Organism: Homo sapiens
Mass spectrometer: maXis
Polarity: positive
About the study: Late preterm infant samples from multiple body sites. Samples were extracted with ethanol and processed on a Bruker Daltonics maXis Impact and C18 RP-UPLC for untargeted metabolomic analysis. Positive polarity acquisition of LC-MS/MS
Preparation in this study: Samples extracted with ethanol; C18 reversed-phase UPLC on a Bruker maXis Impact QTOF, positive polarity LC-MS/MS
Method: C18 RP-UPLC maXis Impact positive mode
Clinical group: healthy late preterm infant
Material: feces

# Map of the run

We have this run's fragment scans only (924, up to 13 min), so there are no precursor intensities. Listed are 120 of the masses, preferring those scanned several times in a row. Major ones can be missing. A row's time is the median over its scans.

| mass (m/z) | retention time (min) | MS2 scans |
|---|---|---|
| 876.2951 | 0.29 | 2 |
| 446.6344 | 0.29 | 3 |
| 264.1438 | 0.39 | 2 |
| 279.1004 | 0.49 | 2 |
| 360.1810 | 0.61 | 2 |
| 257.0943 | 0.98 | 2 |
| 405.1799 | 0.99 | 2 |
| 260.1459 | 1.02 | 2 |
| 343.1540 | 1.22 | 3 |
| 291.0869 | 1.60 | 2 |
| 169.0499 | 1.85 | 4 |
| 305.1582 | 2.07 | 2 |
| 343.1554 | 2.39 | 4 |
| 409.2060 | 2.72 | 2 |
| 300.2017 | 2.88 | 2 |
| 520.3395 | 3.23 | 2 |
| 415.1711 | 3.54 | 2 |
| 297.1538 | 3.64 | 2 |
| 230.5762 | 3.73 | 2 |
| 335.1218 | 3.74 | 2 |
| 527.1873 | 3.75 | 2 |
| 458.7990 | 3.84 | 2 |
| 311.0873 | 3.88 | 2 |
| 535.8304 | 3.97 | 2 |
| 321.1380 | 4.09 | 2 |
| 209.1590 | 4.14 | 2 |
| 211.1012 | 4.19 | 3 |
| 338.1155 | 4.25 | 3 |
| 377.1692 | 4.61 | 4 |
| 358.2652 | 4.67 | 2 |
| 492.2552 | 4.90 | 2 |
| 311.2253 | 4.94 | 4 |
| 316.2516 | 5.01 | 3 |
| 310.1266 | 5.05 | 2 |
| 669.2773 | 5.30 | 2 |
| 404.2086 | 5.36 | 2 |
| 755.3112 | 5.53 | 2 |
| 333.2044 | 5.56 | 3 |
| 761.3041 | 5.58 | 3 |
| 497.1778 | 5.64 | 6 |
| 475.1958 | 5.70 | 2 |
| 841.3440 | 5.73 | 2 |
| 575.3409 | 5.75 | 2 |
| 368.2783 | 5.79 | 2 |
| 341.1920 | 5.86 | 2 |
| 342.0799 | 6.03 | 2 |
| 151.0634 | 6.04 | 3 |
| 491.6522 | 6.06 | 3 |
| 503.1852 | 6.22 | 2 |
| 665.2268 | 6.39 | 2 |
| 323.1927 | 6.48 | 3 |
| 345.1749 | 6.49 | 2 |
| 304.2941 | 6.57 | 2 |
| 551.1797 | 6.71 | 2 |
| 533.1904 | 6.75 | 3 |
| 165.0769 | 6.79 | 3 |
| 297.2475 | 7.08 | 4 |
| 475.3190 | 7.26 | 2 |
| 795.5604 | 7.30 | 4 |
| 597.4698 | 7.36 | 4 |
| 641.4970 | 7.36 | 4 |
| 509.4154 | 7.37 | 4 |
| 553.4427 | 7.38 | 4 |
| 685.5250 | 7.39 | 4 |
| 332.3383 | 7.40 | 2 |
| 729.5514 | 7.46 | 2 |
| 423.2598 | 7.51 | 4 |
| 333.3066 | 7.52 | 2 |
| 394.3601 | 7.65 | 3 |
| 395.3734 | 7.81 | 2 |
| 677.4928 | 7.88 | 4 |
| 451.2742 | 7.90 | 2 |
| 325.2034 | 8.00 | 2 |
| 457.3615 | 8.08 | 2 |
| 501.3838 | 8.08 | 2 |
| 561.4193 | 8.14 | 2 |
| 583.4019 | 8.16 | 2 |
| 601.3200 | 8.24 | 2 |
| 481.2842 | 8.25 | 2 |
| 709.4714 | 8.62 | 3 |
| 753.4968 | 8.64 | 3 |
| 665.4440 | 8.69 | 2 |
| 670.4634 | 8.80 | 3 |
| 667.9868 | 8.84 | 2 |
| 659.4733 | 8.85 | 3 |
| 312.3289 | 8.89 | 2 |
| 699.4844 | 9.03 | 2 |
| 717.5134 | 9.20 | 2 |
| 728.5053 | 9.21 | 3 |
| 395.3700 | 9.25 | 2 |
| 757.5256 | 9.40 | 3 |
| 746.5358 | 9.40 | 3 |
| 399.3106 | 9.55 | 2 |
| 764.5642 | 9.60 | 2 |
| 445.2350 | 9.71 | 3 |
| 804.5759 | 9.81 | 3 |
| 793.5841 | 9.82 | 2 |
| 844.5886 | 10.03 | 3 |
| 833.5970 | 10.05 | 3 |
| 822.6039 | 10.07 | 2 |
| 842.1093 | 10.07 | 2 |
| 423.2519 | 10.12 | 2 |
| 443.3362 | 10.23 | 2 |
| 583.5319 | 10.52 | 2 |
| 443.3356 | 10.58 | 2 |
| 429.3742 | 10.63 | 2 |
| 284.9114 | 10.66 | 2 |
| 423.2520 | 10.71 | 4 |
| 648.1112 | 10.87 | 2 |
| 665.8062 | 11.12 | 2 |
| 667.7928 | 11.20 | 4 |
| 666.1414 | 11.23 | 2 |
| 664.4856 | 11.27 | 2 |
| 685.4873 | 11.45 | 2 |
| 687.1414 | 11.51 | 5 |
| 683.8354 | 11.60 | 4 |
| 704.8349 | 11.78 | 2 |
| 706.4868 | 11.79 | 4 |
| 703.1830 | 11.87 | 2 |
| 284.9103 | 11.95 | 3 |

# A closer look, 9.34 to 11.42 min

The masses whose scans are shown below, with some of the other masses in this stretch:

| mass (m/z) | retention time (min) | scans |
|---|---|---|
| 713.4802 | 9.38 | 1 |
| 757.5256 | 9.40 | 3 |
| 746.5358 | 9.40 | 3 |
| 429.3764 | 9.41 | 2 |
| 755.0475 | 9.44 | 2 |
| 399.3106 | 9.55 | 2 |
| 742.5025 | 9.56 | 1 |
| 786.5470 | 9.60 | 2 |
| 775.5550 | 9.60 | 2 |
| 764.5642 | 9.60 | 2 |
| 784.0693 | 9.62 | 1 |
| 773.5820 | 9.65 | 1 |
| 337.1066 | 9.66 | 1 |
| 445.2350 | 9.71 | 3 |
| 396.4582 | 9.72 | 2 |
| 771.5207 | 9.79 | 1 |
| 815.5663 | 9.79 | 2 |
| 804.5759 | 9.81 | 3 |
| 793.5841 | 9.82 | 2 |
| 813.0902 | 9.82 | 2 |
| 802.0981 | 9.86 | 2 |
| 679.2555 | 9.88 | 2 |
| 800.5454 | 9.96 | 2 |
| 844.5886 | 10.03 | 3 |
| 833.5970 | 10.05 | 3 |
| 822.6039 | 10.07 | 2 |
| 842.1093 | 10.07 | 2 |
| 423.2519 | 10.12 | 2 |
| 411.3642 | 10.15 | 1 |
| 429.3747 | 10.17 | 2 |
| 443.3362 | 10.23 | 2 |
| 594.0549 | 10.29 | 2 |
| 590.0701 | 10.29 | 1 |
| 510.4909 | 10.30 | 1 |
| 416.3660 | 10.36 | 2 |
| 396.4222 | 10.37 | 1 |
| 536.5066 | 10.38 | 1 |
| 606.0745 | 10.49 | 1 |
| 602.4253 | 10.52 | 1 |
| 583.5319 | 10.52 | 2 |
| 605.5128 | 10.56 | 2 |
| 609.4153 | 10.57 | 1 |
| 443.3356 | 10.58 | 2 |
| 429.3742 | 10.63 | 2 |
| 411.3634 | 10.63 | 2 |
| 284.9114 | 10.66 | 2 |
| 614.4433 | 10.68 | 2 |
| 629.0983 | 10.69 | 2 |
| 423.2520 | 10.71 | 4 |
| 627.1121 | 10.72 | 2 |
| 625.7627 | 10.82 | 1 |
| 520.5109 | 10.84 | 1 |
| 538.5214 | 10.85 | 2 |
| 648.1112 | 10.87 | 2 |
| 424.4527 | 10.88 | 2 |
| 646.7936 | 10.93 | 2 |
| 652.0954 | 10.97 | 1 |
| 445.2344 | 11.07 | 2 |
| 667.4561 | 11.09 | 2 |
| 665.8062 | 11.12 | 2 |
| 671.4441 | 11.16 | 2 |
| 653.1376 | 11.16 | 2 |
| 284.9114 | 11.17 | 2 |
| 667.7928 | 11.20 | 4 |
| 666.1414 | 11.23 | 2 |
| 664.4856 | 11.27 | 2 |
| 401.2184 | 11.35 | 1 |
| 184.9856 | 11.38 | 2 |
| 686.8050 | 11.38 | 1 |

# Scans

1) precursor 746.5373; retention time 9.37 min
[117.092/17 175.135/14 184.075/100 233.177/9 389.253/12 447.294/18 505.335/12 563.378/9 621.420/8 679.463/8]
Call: Ranked ion formulas (unconfirmed): C47H72NO6+ 0.12.

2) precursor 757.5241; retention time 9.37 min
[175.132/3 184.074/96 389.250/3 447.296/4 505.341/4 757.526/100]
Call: Tentative composition C42H75N2NaO6P+. Another ion of the same compound would help confirm this.

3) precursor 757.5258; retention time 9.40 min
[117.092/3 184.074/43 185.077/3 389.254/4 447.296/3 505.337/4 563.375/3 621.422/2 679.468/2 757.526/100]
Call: Tentative composition C42H75N2NaO6P+. Another ion of the same compound would help confirm this.
Peak formulas, by exact mass: m/z 117.092 C6H13O2+; m/z 757.526 C42H75N2NaO6P+ (precursor)

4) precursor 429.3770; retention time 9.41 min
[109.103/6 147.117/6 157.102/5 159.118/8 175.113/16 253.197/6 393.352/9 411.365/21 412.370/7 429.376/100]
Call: Tentatively CCC(CCC(C)C1CCC2C3C(=O)C=C4CC(O)CCC4(C)C3CCC12C)C(C)C or a related isomer (C29H48O2, [M+H]+). Class: Steroids and steroid derivatives.
Peak formulas, by exact mass: m/z 109.103 C8H13+; m/z 147.117 C11H15+; m/z 157.102 C12H13+; m/z 159.118 C12H15+; m/z 175.113 C12H15O+; m/z 393.352 C29H45+ (loss of 2 H2O); m/z 411.365 C29H47O+ (loss of H2O); m/z 429.376 C29H49O2+ (precursor)
Chance of each structure for C29H48O2 [M+H]+: 35% CCC(CCC(C)C1CCC2C3C(=O)C=C4CC(O)CCC4(C)C3CCC12C)C(C)C; 7% CCC(CCC(C)C1CCC2C3C(C=O)=C4CC(O)CCC4(C)C3CCC12C)C(C)C; 5% Stigmastane-3,6-dione, CCC(CCC(C)C1CCC2C3CC(=O)C4CC(=O)CCC4(C)C3CCC12C)C(C)C; 53% not listed

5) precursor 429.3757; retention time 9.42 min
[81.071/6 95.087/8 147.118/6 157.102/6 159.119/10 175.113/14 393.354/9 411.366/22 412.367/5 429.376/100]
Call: Tentatively CCC(CCC(C)C1CCC2C3C(=O)C=C4CC(O)CCC4(C)C3CCC12C)C(C)C or a related isomer (C29H48O2, [M+H]+). Class: Steroids and steroid derivatives.
Peak formulas, by exact mass: m/z 81.071 C6H9+; m/z 95.087 C7H11+; m/z 147.118 C11H15+; m/z 157.102 C12H13+; m/z 159.119 C12H15+; m/z 175.113 C12H15O+; m/z 393.354 C29H45+ (loss of 2 H2O); m/z 411.366 C29H47O+ (loss of H2O); m/z 429.376 C29H49O2+ (precursor)
Chance of each structure for C29H48O2 [M+H]+: 24% CCC(CCC(C)C1CCC2C3C(=O)C=C4CC(O)CCC4(C)C3CCC12C)C(C)C; 10% 6alpha-hydroxystigmast-4-en-3-one, CCC(CCC(C)C1CCC2C3CC(O)C4=CC(=O)CCC4(C)C3CCC12C)C(C)C; 5% CCC(CCC(C)C1CCC2C3C(C=O)=C4CC(O)CCC4(C)C3CCC12C)C(C)C; 61% not listed

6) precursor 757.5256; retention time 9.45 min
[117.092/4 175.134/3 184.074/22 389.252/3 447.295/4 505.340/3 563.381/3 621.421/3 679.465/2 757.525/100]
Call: Tentative composition C42H75N2NaO6P+. Another ion of the same compound would help confirm this.
Peak formulas, by exact mass: m/z 117.092 C6H13O2+; m/z 175.134 C9H19O3+; m/z 757.525 C42H75N2NaO6P+ (precursor)

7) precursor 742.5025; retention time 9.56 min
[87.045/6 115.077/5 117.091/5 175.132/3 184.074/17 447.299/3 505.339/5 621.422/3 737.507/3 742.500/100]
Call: Ranked ion formulas (unconfirmed): C40H73NO9P+ 0.26. By mass alone: 87.045 C4H7O2+.

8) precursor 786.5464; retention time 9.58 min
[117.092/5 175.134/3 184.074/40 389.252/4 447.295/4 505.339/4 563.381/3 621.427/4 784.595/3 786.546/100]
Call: Tentative composition C44H78NNaO7P+. Another ion of the same compound would help confirm this.
Peak formulas, by exact mass: m/z 117.092 C6H13O2+; m/z 175.134 C9H19O3+; m/z 786.546 C44H78NNaO7P+ (precursor)

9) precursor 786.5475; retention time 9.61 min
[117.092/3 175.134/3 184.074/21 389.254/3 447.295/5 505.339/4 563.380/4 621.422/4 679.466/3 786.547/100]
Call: Tentative composition C44H78NNaO7P+. Another ion of the same compound would help confirm this.
Peak formulas, by exact mass: m/z 117.092 C6H13O2+; m/z 175.134 C9H19O3+; m/z 786.547 C44H78NNaO7P+ (precursor)

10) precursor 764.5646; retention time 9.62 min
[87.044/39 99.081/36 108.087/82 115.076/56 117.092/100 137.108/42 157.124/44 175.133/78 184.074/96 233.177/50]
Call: [M+H]+ of PC O-36:6, C44H78NO7P (rule-based lipid annotation).
Peak formulas, by exact mass: m/z 87.044 C4H7O2+; m/z 99.081 C6H11O+; m/z 115.076 C6H11O2+; m/z 117.092 C6H13O2+; m/z 157.124 C9H17O2+; m/z 175.133 C9H19O3+; m/z 233.177 C12H25O4+

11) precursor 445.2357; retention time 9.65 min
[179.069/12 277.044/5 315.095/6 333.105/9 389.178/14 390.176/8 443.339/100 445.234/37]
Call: Tentative composition C20H39NaO7P+. Some main peaks are unassigned, so the spectrum may be mixed.

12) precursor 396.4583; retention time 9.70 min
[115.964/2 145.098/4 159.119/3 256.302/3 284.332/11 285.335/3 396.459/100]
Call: Tentative composition C27H58N+.
Peak formulas, by exact mass: m/z 256.302 C17H38N+ (loss of C10H20); m/z 284.332 C19H42N+ (loss of C8H16); m/z 396.459 C27H58N+ (precursor)

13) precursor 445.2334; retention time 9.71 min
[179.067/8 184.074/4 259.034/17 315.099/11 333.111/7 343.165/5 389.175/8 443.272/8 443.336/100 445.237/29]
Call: Tentative composition C20H39NaO7P+. Some main peaks are unassigned, so the spectrum may be mixed.

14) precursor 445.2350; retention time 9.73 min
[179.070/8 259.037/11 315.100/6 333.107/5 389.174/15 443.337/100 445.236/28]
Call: Tentative composition C20H39NaO7P+. Some main peaks are unassigned, so the spectrum may be mixed.

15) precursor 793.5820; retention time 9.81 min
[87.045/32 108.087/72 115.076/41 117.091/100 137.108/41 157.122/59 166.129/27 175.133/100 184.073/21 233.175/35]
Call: By mass alone: 87.045 C4H7O2+.

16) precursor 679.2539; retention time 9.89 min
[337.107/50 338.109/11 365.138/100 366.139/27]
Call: Ranked ion formulas (unconfirmed): C40H39O10+ 0.14.

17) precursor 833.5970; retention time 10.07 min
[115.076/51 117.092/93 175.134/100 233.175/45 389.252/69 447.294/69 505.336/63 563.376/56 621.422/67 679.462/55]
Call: Not annotated.

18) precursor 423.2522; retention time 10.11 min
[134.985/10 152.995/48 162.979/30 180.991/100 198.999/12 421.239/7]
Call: C20H40O7P+; most likely C20H39O7P as [M+H]+. No structure assigned. This scan alone may not settle the call.
Peak formulas, by exact mass: m/z 134.985 C3H4O4P+; m/z 152.995 C3H6O5P+; m/z 162.979 C4H4O5P+; m/z 180.991 C4H6O6P+; m/z 198.999 C4H8O7P+
Chance of each structure for C20H39O7P [M+H]+: 30% dibutyl 2-dibutoxyphosphorylbutanedioate, CCCCOC(=O)CC(C(=O)OCCCC)P(=O)(OCCCC)OCCCC; 11% (1,4-dioctoxy-1,4-dioxobutan-2-yl)phosphonic acid, CCCCCCCCOC(=O)CC(C(=O)OCCCCCCCC)P(=O)(O)O; 59% not listed

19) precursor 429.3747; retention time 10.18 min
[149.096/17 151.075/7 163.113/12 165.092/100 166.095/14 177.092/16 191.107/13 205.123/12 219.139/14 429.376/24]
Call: Composition C29H49O2+; not identified further. Class: Prenol lipids.
Peak formulas, by exact mass: m/z 149.096 C10H13O+; m/z 151.075 C9H11O2+; m/z 163.113 C11H15O+; m/z 165.092 C10H13O2+; m/z 177.092 C11H13O2+; m/z 191.107 C12H15O2+; m/z 205.123 C13H17O2+; m/z 219.139 C14H19O2+; m/z 429.376 C29H49O2+ (precursor)
Chance of each structure: 12% Cc1c(C)c2c(c(C)c1O)C=CC(C)(CCCC(C)CCCC(C)CCCC(C)C)O2 as [M+H]+; 9% Tocopherylquinone, CC1=C(C)C(=O)C(CCC(C)(O)CCCC(C)CCCC(C)CCCC(C)C)=C(C)C1=O as [M+H-H2O]+; 4% Cc1c(C)c2c(c(C)c1O)CCC(C)(CCCC(C)CCCC(C)CCCC(C)(C)O)O2 as [M+H-H2O]+; 3% 13-hydroxy-alpha-tocopherol, Cc1c(C)c2c(c(C)c1O)CCC(C)(CCCC(C)CCCC(C)CCCC(C)CO)O2 as [M+H-H2O]+; 72% not listed

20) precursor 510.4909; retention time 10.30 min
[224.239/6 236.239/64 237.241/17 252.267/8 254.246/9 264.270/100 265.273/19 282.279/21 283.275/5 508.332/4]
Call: Fragments are those of a ceramide. Mass fits Cer 32:1;O2, C32H63NO3, as [M+H]+.
Peak formulas, by exact mass: m/z 224.239 C15H30N+; m/z 236.239 C16H30N+; m/z 252.267 C17H34N+; m/z 254.246 C16H32NO+; m/z 264.270 C18H34N+; m/z 282.279 C18H36NO+

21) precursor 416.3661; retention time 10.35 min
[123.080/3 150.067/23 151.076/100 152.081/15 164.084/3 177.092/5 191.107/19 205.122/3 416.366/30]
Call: Ranked ion formulas (unconfirmed): C24H51NO2P+ 0.32; C26H46N3O+ 0.13.

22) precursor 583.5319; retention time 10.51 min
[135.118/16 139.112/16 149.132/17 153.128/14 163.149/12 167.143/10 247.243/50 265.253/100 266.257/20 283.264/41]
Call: C36H71O5+; most likely C36H70O5 as [M+H]+. No structure assigned. Class: Fatty Acyls.
Peak formulas, by exact mass: m/z 135.118 C10H15+; m/z 139.112 C9H15O+; m/z 149.132 C11H17+; m/z 153.128 C10H17O+; m/z 163.149 C12H19+; m/z 167.143 C11H19O+; m/z 247.243 C18H31+; m/z 265.253 C18H33O+; m/z 283.264 C18H35O2+
Chance of each structure for C36H70O5 [M+H]+: 13% 12-(12-hydroxyoctadecanoyloxy)octadecanoic acid, CCCCCCC(O)CCCCCCCCCCC(=O)OC(CCCCCC)CCCCCCCCCCC(=O)O; 6% 12-(7-hydroxyoctadecanoyloxy)octadecanoic acid, CCCCCCCCCCCC(O)CCCCCC(=O)OC(CCCCCC)CCCCCCCCCCC(=O)O; 81% not listed

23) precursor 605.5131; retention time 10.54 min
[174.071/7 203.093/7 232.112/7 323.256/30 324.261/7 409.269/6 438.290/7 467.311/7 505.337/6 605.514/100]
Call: Elutes with scan 22, and the two masses fit one molecule, C36H70O5, as [M+H]+ there and [M+Na]+ here. So this ion is probably C36H70NaO5+.

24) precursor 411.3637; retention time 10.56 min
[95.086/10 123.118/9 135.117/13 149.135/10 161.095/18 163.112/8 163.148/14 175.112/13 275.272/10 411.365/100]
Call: Composition C29H47O+; not identified further. Class: Steroids and steroid derivatives.
Peak formulas, by exact mass: m/z 95.086 C7H11+; m/z 123.118 C9H15+; m/z 135.117 C10H15+; m/z 149.135 C11H17+; m/z 161.095 C11H13O+; m/z 163.112 C11H15O+; m/z 163.148 C12H19+; m/z 175.112 C12H15O+; m/z 275.272 C20H35+ (loss of C9H12O); m/z 411.365 C29H47O+ (precursor)
Chance of each structure for C29H46O [M+H]+: 36% Stigmasta-4,6-dien-3-one, CCC(CCC(C)C1CCC2C3C=CC4=CC(=O)CCC4(C)C3CCC12C)C(C)C; 6% Stigmasta-3,5-dien-7-one, CCC(CCC(C)C1CCC2C3C(=O)C=C4C=CCCC4(C)C3CCC12C)C(C)C; 58% not listed

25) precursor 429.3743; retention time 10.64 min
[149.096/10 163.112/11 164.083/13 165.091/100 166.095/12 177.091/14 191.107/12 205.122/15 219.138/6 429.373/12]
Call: C29H49O2+; most likely C29H48O2 as [M+H]+. No structure assigned. Class: Prenol lipids.
Peak formulas, by exact mass: m/z 149.096 C10H13O+; m/z 163.112 C11H15O+; m/z 165.091 C10H13O2+; m/z 177.091 C11H13O2+; m/z 191.107 C12H15O2+; m/z 205.122 C13H17O2+; m/z 219.138 C14H19O2+; m/z 429.373 C29H49O2+ (precursor)

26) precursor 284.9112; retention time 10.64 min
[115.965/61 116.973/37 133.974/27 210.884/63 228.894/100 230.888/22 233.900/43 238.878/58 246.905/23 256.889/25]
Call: Likely inorganic or metal-containing ion.

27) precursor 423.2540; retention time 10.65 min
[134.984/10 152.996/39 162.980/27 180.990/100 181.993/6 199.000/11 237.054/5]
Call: Tentatively dibutyl 2-dibutoxyphosphorylbutanedioate, CCCCOC(=O)CC(C(=O)OCCCC)P(=O)(OCCCC)OCCCC (C20H39O7P, [M+H]+). This scan alone may not settle the call.
Peak formulas, by exact mass: m/z 134.984 C3H4O4P+; m/z 152.996 C3H6O5P+; m/z 162.980 C4H4O5P+; m/z 180.990 C4H6O6P+; m/z 199.000 C4H8O7P+; m/z 237.054 C8H14O6P+ (loss of C12H26O)
Chance of each structure for C20H39O7P [M+H]+: 57% dibutyl 2-dibutoxyphosphorylbutanedioate, CCCCOC(=O)CC(C(=O)OCCCC)P(=O)(OCCCC)OCCCC; 43% not listed

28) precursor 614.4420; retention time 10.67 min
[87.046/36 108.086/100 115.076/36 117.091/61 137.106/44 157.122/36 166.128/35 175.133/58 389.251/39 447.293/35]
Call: By mass alone: 87.046 C4H7O2+.

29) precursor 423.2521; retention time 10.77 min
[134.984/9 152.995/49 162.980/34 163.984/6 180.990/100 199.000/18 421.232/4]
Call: Tentatively dibutyl 2-dibutoxyphosphorylbutanedioate, CCCCOC(=O)CC(C(=O)OCCCC)P(=O)(OCCCC)OCCCC (C20H39O7P, [M+H]+). This scan alone may not settle the call.
Peak formulas, by exact mass: m/z 134.984 C3H4O4P+; m/z 152.995 C3H6O5P+; m/z 162.980 C4H4O5P+; m/z 180.990 C4H6O6P+; m/z 199.000 C4H8O7P+
Chance of each structure for C20H39O7P [M+H]+: 58% dibutyl 2-dibutoxyphosphorylbutanedioate, CCCCOC(=O)CC(C(=O)OCCCC)P(=O)(OCCCC)OCCCC; 42% not listed

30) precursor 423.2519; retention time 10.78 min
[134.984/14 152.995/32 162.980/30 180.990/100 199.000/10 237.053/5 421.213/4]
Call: Tentatively dibutyl 2-dibutoxyphosphorylbutanedioate, CCCCOC(=O)CC(C(=O)OCCCC)P(=O)(OCCCC)OCCCC (C20H39O7P, [M+H]+). This scan alone may not settle the call.
Peak formulas, by exact mass: m/z 134.984 C3H4O4P+; m/z 152.995 C3H6O5P+; m/z 162.980 C4H4O5P+; m/z 180.990 C4H6O6P+; m/z 199.000 C4H8O7P+; m/z 237.053 C8H14O6P+ (loss of C12H26O)
Chance of each structure for C20H39O7P [M+H]+: 55% dibutyl 2-dibutoxyphosphorylbutanedioate, CCCCOC(=O)CC(C(=O)OCCCC)P(=O)(OCCCC)OCCCC; 45% not listed

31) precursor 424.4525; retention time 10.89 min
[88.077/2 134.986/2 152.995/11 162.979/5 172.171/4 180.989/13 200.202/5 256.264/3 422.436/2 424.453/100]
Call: Composition C28H58NO+; not identified further. This scan alone may not settle the call.

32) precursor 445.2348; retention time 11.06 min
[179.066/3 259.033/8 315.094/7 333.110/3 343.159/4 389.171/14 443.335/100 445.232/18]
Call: Tentative composition C20H39NaO7P+. Some main peaks are unassigned, so the spectrum may be mixed.

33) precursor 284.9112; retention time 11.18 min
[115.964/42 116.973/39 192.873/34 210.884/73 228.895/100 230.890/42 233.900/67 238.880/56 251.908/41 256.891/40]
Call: Likely inorganic or metal-containing ion.

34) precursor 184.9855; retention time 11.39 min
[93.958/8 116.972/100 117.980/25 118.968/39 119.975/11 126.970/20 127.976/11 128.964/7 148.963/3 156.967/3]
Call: Likely inorganic or metal-containing ion.

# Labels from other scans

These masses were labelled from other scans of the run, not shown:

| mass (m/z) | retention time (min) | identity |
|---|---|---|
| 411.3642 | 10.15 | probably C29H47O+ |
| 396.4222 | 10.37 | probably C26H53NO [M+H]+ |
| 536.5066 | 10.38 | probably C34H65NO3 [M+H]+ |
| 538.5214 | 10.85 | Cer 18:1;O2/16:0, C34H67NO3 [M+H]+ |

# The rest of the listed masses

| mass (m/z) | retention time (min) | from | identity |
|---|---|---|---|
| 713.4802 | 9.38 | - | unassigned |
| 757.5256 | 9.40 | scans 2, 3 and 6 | tentatively C42H75N2NaO6P+ |
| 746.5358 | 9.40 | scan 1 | unassigned |
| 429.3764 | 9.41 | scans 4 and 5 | tentatively CCC(CCC(C)C1CCC2C3C(=O)C=C4CC(O)CCC4(C)C3CCC12C)C(C)C or an isomer, C29H48O2 [M+H]+ |
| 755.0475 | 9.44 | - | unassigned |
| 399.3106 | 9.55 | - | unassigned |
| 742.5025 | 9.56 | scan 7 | unassigned |
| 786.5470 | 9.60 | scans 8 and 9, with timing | probably [M+Na]+ of the molecule that gives 764.5642 (PC O-36:6) |
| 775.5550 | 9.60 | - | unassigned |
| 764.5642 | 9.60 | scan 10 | PC O-36:6, C44H78NO7P [M+H]+ |
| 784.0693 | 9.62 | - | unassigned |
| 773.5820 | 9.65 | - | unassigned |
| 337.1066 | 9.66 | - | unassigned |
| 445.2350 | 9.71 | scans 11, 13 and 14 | tentatively C20H39NaO7P+ (the spectrum may be mixed) |
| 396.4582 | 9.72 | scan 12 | tentatively C27H58N+ |
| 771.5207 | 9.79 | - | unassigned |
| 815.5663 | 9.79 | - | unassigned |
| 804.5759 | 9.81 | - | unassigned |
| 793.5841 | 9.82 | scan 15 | unassigned |
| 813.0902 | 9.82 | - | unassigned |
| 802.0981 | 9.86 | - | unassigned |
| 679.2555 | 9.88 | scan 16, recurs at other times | unassigned (perhaps background, or a peak's tail) |
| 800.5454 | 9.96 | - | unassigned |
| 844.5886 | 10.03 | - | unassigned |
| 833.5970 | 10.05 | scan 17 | unassigned |
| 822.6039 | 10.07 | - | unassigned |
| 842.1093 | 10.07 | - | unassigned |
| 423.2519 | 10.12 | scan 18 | probably C20H39O7P [M+H]+ |
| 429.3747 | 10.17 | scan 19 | C29H49O2+ |
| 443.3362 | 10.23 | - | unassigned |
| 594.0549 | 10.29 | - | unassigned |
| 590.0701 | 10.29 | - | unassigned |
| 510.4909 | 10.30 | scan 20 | Cer 32:1;O2, C32H63NO3 [M+H]+ |
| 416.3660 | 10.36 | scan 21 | unassigned |
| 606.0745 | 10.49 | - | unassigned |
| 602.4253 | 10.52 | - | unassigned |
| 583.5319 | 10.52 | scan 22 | probably C36H70O5 [M+H]+ |
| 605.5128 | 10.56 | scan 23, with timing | probably [M+Na]+ of the molecule that gives 583.5319 (C36H70O5) |
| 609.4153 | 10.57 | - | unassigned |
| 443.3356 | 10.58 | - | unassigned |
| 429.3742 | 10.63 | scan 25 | probably C29H48O2 [M+H]+ |
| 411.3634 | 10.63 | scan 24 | C29H47O+ |
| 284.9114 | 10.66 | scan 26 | probably an inorganic or metal-containing ion |
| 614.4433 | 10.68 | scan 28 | unassigned |
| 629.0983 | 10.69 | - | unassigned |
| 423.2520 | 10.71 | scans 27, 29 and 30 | tentatively dibutyl 2-dibutoxyphosphorylbutanedioate, C20H39O7P [M+H]+, usually a lab contaminant |
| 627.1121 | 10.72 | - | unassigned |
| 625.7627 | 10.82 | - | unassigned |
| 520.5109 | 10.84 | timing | probably [M+H-H2O]+ of the molecule that gives 538.5214 (Cer 18:1;O2/16:0) |
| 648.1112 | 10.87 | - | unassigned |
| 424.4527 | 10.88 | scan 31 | probably C28H58NO+ |
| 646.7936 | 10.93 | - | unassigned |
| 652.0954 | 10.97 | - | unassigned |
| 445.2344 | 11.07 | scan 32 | tentatively C20H39NaO7P+ (the spectrum may be mixed) |
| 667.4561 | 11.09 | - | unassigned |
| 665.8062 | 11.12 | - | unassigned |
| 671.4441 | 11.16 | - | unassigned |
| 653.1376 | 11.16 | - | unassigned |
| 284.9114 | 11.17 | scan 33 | probably an inorganic or metal-containing ion |
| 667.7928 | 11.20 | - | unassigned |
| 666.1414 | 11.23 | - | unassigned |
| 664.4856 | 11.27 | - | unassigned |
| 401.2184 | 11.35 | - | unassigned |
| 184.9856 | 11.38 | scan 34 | probably an inorganic or metal-containing ion |
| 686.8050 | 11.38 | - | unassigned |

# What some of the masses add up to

- At 9.60 min, 2 masses probably come from one molecule, PC O-36:6 (C44H78NO7P): 764.5642 [M+H]+ and 786.5470 [M+Na]+.
- At 10.52 min, 2 masses probably come from one molecule, C36H70O5: 583.5319 [M+H]+ and 605.5128 [M+Na]+.
- At 10.85 min, 2 masses probably come from one molecule, Cer 18:1;O2/16:0 (C34H67NO3): 538.5214 [M+H]+ and 520.5109 [M+H-H2O]+.